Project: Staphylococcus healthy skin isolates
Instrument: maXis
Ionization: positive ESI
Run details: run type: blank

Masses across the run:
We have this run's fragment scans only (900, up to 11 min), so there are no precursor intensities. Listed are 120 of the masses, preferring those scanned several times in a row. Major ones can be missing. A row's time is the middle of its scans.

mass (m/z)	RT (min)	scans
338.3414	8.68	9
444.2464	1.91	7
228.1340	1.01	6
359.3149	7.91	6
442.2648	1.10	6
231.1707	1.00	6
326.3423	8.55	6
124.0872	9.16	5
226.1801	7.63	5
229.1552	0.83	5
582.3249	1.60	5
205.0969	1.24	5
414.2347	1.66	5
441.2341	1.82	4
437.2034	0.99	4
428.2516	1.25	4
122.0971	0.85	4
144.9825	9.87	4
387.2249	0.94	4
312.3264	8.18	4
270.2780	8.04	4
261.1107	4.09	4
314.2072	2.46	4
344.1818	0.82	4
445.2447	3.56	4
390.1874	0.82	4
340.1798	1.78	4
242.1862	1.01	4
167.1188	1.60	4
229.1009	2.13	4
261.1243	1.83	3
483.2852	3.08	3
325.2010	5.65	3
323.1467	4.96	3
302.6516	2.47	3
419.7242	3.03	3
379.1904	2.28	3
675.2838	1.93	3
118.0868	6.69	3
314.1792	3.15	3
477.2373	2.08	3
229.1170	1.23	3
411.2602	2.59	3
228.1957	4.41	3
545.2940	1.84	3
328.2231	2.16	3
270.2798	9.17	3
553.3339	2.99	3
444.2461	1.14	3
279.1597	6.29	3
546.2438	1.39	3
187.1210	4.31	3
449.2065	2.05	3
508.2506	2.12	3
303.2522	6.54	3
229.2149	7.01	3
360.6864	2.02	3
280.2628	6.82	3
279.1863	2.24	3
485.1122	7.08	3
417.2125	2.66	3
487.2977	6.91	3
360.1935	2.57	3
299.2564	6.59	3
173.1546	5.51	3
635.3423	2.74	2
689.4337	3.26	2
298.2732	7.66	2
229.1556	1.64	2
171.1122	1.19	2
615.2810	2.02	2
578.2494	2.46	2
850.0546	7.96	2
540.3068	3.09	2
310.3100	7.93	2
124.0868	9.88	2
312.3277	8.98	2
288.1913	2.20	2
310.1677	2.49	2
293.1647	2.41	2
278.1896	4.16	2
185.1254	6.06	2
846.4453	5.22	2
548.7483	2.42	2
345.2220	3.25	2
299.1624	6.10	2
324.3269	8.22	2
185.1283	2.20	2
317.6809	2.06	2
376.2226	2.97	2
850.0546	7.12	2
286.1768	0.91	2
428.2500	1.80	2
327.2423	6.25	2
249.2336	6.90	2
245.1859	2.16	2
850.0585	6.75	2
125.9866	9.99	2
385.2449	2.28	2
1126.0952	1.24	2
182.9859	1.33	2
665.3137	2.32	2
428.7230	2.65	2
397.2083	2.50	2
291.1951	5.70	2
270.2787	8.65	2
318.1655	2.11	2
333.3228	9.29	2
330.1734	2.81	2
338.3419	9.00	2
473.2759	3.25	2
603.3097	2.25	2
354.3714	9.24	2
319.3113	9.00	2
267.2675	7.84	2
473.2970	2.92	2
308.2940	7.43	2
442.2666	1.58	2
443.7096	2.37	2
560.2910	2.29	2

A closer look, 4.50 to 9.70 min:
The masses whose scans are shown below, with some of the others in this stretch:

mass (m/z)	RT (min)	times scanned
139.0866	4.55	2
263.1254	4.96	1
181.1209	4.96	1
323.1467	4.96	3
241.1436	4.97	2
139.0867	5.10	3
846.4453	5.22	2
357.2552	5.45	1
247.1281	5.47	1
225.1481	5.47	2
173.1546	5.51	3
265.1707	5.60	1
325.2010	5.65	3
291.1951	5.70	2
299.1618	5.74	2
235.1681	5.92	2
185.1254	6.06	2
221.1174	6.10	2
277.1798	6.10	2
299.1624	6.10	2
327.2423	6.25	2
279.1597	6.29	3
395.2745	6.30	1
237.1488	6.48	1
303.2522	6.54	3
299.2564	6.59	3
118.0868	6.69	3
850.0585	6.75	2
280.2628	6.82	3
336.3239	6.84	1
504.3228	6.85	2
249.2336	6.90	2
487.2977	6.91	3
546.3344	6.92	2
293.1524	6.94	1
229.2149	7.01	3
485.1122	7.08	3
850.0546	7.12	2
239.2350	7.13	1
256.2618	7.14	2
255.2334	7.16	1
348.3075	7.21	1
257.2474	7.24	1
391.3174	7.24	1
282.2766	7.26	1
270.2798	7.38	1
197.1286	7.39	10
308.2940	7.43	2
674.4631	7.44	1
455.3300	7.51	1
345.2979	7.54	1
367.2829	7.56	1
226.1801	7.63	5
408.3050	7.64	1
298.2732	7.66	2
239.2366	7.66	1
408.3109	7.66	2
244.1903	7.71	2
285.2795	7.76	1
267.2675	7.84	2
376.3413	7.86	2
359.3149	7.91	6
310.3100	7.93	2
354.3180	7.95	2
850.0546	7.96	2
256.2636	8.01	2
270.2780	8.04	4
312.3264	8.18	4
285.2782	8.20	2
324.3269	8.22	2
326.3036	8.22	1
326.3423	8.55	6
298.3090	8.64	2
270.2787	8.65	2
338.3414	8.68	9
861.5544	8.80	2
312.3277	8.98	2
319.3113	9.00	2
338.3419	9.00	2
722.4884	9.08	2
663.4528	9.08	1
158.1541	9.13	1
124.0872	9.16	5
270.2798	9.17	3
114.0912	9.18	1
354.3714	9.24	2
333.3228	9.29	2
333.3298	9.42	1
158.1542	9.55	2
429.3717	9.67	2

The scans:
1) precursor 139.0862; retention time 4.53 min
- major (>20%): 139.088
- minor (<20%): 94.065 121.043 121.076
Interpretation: Likely formula C7H10N2O ([M+H]+, ion C7H11N2O+).
Peak assignments: 139.088 = C7H11N2O+ (precursor) | 121.076 = C7H9N2+ | 94.065 = C6H8N+
Possible structures for C7H10N2O [M+H]+ (probability): (3-amino-5-methyl-4-pyridinyl)methanol, Cc1cncc(N)c1CO: 10% | (5-cyclopropyl-1H-imidazol-2-yl)methanol, OCc1ncc(C2CC2)[nH]1: 4% | other: 86%

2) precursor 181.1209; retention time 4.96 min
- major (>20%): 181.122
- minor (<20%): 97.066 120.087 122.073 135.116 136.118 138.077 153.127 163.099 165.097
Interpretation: Tentative composition C11H17O2+. A better scan would help confirm this.

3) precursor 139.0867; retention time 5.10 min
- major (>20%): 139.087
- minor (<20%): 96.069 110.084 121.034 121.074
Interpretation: Likely formula C7H10N2O ([M+H]+, ion C7H11N2O+).
Possible structures for C7H10N2O [M+H]+ (probability): 1-(5-amino-3H-pyrrol-2-yl)propan-2-one, CC(=O)CC1=NC(N)=CC1: 10% | 2-methyl-4,5,6,6a-tetrahydrocyclopenta[d]imidazol-5-ol, CC1=NC2CC(O)CC2=N1: 3% | other: 87%

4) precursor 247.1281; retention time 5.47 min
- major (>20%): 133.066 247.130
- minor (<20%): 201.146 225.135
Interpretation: Tentative composition C13H20NaO3+. Another ion of the same compound would help confirm this.

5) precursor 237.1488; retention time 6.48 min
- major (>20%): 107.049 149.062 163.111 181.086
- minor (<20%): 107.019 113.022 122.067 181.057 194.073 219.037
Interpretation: Likely formula C14H20O3 ([M+H]+, ion C14H21O3+). A better scan would help confirm this.
Peak assignments: 181.086 = C10H13O3+ | 163.111 = C11H15O+ | 113.022 = C5H5O3+ | 107.049 = C7H7O+
Possible structures for C14H20O3 [M+H]+ (probability): methyl 3-[4-(2-methylpropoxy)phenyl]propanoate, COC(=O)CCc1ccc(OCC(C)C)cc1: 7% | methyl 3-(3-tert-butyl-4-hydroxyphenyl)propanoate, COC(=O)CCc1ccc(O)c(C(C)(C)C)c1: 5% | other: 88%

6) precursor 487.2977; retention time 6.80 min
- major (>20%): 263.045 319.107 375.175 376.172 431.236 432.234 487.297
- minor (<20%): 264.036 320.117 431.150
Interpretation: Tentatively CC(C)(C)c1cc2c(c(C(C)(C)C)c1)OP(=O)(O)Oc1c(cc(C(C)(C)C)cc1C(C)(C)C)C2 (C29H43O4P, [M+H]+).
Peak assignments: 487.297 = C29H44O4P+ (precursor) | 431.236 = C25H36O4P+ | 375.175 = C21H28O4P+ | 319.107 = C17H20O4P+ | 263.045 = C13H12O4P+
Possible structures for C29H43O4P [M+H]+ (probability): CC(C)(C)c1cc2c(c(C(C)(C)C)c1)OP(=O)(O)Oc1c(cc(C(C)(C)C)cc1C(C)(C)C)C2: 55% | COP1(=O)Oc2c(cc(C(C)(C)C)cc2C(C)(C)C)-c2cc(C(C)(C)C)cc(C(C)(C)C)c2O1: 3% | CC(C)(C)c1cc(C(C)(C)C)c2cc1Cc1cc(c(C(C)(C)C)cc1C(C)(C)C)OP(=O)(O)O2: 3% | other: 39%

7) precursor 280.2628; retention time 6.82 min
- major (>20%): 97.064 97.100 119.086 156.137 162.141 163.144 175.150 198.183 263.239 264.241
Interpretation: A weak lead: FA 18:2 amide, C18H33NO, [M+H]+.
Peak assignments: 263.239 = C18H31O+ | 198.183 = C12H24NO+ | 156.137 = C9H18NO+ | 119.086 = C9H11+ | 97.100 = C7H13+ | 97.064 = C6H9O+

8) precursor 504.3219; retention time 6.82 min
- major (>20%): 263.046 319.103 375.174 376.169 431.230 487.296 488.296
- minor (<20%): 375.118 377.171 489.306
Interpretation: Comes out with scan 6, and together they fit one molecule, C29H43O4P, as [M+H]+ there and [M+NH4]+ here. The ion is then C29H47NO4P+.
Peak assignments: 488.296 = C28H43NO4P+ | 487.296 = C29H44O4P+ | 431.230 = C25H36O4P+ | 376.169 = C20H27NO4P+ | 375.174 = C21H28O4P+

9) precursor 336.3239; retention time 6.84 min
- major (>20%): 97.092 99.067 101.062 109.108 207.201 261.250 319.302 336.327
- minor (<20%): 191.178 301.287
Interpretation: Tentative composition C22H42NO+. A better scan would help confirm this.

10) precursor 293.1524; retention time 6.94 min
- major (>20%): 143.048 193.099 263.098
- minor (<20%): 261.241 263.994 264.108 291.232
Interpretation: Likely formula C18H22O2 ([M+Na]+, ion C18H22NaO2+). Another ion of the same compound would help confirm this.

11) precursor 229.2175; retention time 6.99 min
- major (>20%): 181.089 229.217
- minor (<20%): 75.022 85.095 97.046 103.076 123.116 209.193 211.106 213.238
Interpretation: Tentative composition C14H29O2+. A better scan would help confirm this.

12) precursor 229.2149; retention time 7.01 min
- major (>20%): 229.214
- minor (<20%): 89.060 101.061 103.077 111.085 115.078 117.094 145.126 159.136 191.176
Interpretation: Ion formula C14H29O2+; adduct and structure open.

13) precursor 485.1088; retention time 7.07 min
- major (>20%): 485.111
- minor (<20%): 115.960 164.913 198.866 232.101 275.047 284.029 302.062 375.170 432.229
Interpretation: Tentative composition C23H21F3N2NaO3S+. Another ion of the same compound would help confirm this.

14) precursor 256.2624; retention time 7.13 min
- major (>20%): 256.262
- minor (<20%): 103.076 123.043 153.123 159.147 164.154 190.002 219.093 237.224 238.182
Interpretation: Tentative composition C16H34NO+. A better scan would help confirm this.

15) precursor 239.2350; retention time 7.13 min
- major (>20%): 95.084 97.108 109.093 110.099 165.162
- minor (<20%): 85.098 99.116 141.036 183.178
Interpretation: Likely formula C16H32O2 ([M+H-H2O]+, ion C16H31O+). A better scan would help confirm this.
Peak assignments: 165.162 = C12H21+ | 99.116 = C7H15+ | 95.084 = C7H11+
Possible structures for C16H32O2 [M+H-H2O]+ (probability): Palmitic acid, CCCCCCCCCCCCCCCC(=O)O: 38% | 2,3-dimethyltetradecanoic acid, CCCCCCCCCCCC(C)C(C)C(=O)O: 3% | other: 59%

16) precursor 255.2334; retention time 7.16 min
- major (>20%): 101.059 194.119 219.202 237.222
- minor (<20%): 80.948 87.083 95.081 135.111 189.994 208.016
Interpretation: Tentative composition C16H31O2+. Some main peaks are unassigned, so the spectrum may be mixed.

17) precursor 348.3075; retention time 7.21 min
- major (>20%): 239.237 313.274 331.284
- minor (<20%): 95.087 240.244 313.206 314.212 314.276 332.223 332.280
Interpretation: A weak lead: MG 16:0, C19H38O4, [M+NH4]+.
Peak assignments: 332.280 = C18H38NO4+ | 331.284 = C19H39O4+ | 313.274 = C19H37O3+ | 239.237 = C16H31O+

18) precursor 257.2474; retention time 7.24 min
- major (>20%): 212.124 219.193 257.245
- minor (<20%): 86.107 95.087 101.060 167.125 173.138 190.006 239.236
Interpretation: Tentative composition C16H33O2+.

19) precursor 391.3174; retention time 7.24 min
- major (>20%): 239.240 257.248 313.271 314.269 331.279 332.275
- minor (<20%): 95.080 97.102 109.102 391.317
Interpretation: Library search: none. Formula: undetermined. Precursor loses C6H6 to 313.271. By mass alone: 109.102 C8H13+, 97.102 C7H13+.

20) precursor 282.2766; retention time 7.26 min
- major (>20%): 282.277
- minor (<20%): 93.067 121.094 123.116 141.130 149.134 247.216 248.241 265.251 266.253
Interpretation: Tentative composition C18H36NO+.

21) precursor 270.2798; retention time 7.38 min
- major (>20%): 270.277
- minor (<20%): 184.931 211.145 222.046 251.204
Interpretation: Tentative composition C17H36NO+. A better scan would help confirm this.

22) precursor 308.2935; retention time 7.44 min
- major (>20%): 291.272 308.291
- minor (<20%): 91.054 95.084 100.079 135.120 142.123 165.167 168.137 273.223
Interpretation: Tentative composition C20H38NO+. A better scan would help confirm this.

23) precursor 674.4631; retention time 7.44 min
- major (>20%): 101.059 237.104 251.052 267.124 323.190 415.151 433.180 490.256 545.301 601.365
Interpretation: Tentative composition C39H64NO8+. A better scan would help confirm this.

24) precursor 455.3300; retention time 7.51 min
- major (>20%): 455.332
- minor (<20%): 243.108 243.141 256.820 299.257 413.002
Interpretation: Tentative composition C24H48NaO6+. Another ion of the same compound would help confirm this.

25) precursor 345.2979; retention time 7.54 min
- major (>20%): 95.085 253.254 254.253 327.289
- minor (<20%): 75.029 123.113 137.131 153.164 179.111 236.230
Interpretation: A weak lead: MG 17:0, C20H40O4, [M+H]+.
Peak assignments: 327.289 = C20H39O3+ | 253.254 = C17H33O+ | 153.164 = C11H21+ | 137.131 = C10H17+ | 95.085 = C7H11+

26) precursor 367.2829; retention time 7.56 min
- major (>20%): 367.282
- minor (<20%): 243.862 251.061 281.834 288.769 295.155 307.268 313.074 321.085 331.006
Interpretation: Ion formula C20H40NaO4+; adduct and structure open. Another ion of the same compound would help confirm this. Some main peaks are unassigned, so the spectrum may be mixed.

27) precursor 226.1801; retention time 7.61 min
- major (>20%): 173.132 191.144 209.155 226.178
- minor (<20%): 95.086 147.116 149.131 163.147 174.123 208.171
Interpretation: Ion formula C13H24NO2+; adduct and structure open.
Peak assignments: 226.178 = C13H24NO2+ (precursor) | 209.155 = C13H21O2+ | 208.171 = C13H22NO+ | 191.144 = C13H19O+ | 173.132 = C13H17+ | 163.147 = C12H19+ | 149.131 = C11H17+ | 147.116 = C11H15+ | 95.086 = C7H11+

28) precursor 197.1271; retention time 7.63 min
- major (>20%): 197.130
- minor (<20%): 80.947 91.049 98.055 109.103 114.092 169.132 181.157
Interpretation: Likely formula C10H16N2O2 ([M+H]+, ion C10H17N2O2+). A better scan would help confirm this.
Peak assignments: 197.130 = C10H17N2O2+ (precursor) | 169.132 = C9H17N2O+ | 114.092 = C6H12NO+ | 109.103 = C8H13+ | 91.049 = C2H7N2O2+

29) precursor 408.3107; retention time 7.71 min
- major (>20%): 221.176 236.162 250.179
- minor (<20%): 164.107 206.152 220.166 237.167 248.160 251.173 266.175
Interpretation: Tentative composition C24H42NO4+.
Peak assignments: 266.175 = C15H24NO3+ | 250.179 = C15H24NO2+ | 236.162 = C14H22NO2+ | 221.176 = C11H25O4+ | 164.107 = C10H14NO+

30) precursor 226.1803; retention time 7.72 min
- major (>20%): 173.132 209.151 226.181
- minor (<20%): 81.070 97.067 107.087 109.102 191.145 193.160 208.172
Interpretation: Tentative composition C13H24NO2+.
Peak assignments: 226.181 = C13H24NO2+ (precursor) | 209.151 = C13H21O2+ | 191.145 = C13H19O+ | 173.132 = C13H17+ | 109.102 = C8H13+ | 107.087 = C8H11+ | 81.070 = C6H9+

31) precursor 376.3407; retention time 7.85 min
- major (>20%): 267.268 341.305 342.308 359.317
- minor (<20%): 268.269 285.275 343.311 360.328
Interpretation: Likely the lipid MG 18:0 (C21H42O4, [M+NH4]+).
Peak assignments: 359.317 = C21H43O4+ | 341.305 = C21H41O3+ | 267.268 = C18H35O+

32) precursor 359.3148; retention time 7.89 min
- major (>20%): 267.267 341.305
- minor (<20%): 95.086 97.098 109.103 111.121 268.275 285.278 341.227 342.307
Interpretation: Comes out with scan 31, and together they fit one molecule, C21H42O4, as [M+NH4]+ there and [M+H]+ here. The ion is then C21H43O4+.
Peak assignments: 341.305 = C21H41O3+ | 285.278 = C18H37O2+ | 267.267 = C18H35O+ | 95.086 = C7H11+

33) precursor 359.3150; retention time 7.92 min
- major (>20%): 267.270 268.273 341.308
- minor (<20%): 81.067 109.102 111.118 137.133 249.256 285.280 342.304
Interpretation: Appears at about the same time as scan 31, and together they fit one molecule, C21H42O4, as [M+NH4]+ there and [M+H]+ here. That would make the ion C21H43O4+.
Peak assignments: 341.308 = C21H41O3+ | 285.280 = C18H37O2+ | 267.270 = C18H35O+ | 249.256 = C18H33+ | 137.133 = C10H17+ | 111.118 = C8H15+ | 109.102 = C8H13+

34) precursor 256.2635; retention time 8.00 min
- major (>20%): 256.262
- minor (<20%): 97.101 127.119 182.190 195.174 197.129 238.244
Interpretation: Likely formula C16H33NO ([M+H]+, ion C16H34NO+).
Peak assignments: 256.262 = C16H34NO+ (precursor) | 182.190 = C12H24N+ | 97.101 = C7H13+

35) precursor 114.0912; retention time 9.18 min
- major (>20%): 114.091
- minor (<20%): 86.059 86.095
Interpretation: Ion formula C6H12NO+; adduct and structure open. Another ion of the same compound would help confirm this.
Peak assignments: 114.091 = C6H12NO+ (precursor) | 86.095 = C5H12N+ | 86.059 = C4H8NO+

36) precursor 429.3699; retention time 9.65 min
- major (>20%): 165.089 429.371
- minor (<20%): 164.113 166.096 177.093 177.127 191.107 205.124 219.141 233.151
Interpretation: Ion formula C29H49O2+; adduct and structure open.
Peak assignments: 429.371 = C29H49O2+ (precursor) | 233.151 = C15H21O2+ | 205.124 = C13H17O2+ | 191.107 = C12H15O2+ | 177.127 = C12H17O+ | 165.089 = C10H13O2+

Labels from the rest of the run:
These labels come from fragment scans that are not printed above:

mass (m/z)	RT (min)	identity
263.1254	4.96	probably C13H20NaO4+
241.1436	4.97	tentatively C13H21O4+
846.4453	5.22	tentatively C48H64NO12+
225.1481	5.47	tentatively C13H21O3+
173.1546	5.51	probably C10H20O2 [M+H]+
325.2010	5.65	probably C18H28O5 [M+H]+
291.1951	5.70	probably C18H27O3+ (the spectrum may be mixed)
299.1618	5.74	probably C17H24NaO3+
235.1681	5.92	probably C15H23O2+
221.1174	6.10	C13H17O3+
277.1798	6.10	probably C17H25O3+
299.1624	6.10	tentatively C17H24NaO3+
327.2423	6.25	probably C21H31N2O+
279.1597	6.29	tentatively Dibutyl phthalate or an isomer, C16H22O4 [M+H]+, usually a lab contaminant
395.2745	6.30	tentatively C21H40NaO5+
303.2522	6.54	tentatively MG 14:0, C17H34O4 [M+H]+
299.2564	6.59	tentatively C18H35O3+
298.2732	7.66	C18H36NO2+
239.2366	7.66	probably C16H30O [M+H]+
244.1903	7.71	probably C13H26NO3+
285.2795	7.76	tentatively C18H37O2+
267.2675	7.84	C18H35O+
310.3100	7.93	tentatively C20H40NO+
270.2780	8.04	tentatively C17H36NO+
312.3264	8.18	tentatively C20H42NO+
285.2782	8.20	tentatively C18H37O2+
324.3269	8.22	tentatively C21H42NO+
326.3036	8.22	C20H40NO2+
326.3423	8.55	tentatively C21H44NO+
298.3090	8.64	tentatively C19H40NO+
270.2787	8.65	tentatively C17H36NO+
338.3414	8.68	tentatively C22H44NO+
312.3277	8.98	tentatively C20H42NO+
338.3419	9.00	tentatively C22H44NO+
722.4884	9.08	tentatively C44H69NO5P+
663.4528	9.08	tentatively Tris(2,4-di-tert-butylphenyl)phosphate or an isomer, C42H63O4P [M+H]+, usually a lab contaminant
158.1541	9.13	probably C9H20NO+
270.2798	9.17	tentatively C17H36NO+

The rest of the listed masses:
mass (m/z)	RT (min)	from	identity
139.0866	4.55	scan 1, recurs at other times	probably C7H10N2O [M+H]+ (perhaps background, or a peak's tail)
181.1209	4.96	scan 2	tentatively C11H17O2+
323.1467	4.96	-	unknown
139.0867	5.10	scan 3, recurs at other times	probably C7H10N2O [M+H]+ (perhaps background, or a peak's tail)
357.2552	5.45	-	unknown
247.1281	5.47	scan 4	tentatively C13H20NaO3+
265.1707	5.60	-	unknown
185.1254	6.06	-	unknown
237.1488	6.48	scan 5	probably C14H20O3 [M+H]+
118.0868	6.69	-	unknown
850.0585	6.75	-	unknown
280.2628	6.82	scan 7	tentatively FA 18:2 amide, C18H33NO [M+H]+
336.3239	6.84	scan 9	tentatively C22H42NO+
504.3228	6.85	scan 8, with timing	probably [M+NH4]+ of the molecule that gives 487.2977 (C29H43O4P), usually a lab contaminant
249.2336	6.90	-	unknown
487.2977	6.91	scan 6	tentatively CC(C)(C)c1cc2c(c(C(C)(C)C)c1)OP(=O)(O)Oc1c(cc(C(C)(C)C)cc1C(C)(C)C)C2, C29H43O4P [M+H]+, usually a lab contaminant
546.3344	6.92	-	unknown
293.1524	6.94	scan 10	probably C18H22O2 [M+Na]+
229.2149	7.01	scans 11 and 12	tentatively C14H29O2+
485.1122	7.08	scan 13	tentatively C23H21F3N2NaO3S+
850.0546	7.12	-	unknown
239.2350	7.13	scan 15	probably C16H32O2 [M+H-H2O]+
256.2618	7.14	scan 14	tentatively C16H34NO+
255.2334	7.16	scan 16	tentatively C16H31O2+ (the spectrum may be mixed)
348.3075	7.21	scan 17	tentatively MG 16:0, C19H38O4 [M+NH4]+
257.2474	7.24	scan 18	tentatively C16H33O2+
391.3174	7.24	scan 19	unknown
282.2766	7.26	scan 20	tentatively C18H36NO+
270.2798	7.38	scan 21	tentatively C17H36NO+
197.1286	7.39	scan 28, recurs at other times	probably C10H16N2O2 [M+H]+ (perhaps background, or a peak's tail)
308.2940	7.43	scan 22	tentatively C20H38NO+
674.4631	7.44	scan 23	tentatively C39H64NO8+
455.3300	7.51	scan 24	tentatively C24H48NaO6+
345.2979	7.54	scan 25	tentatively MG 17:0, C20H40O4 [M+H]+
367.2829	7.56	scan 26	probably C20H40NaO4+ (the spectrum may be mixed)
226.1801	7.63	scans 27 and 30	C13H24NO2+
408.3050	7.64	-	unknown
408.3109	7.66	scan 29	tentatively C24H42NO4+
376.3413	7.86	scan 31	likely MG 18:0, C21H42O4 [M+NH4]+
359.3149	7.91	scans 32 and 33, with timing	probably [M+H]+ of the molecule that gives 376.3413 (likely MG 18:0)
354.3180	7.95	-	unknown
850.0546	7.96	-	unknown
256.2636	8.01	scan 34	probably C16H33NO [M+H]+
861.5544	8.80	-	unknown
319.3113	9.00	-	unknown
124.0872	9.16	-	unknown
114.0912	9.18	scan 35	probably C6H12NO+
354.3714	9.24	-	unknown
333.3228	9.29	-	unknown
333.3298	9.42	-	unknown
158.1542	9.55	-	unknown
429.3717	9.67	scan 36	C29H49O2+

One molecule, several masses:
- At 6.91 min, 2 masses probably come from one molecule, tentatively CC(C)(C)c1cc2c(c(C(C)(C)C)c1)OP(=O)(O)Oc1c(cc(C(C)(C)C)cc1C(C)(C)C)C2 (C29H43O4P), usually a lab contaminant: 487.2977 [M+H]+ and 504.3228 [M+NH4]+.
- At 7.86 min, 2 masses probably come from one molecule, likely MG 18:0 (C21H42O4): 376.3413 [M+NH4]+ and 359.3149 [M+H]+.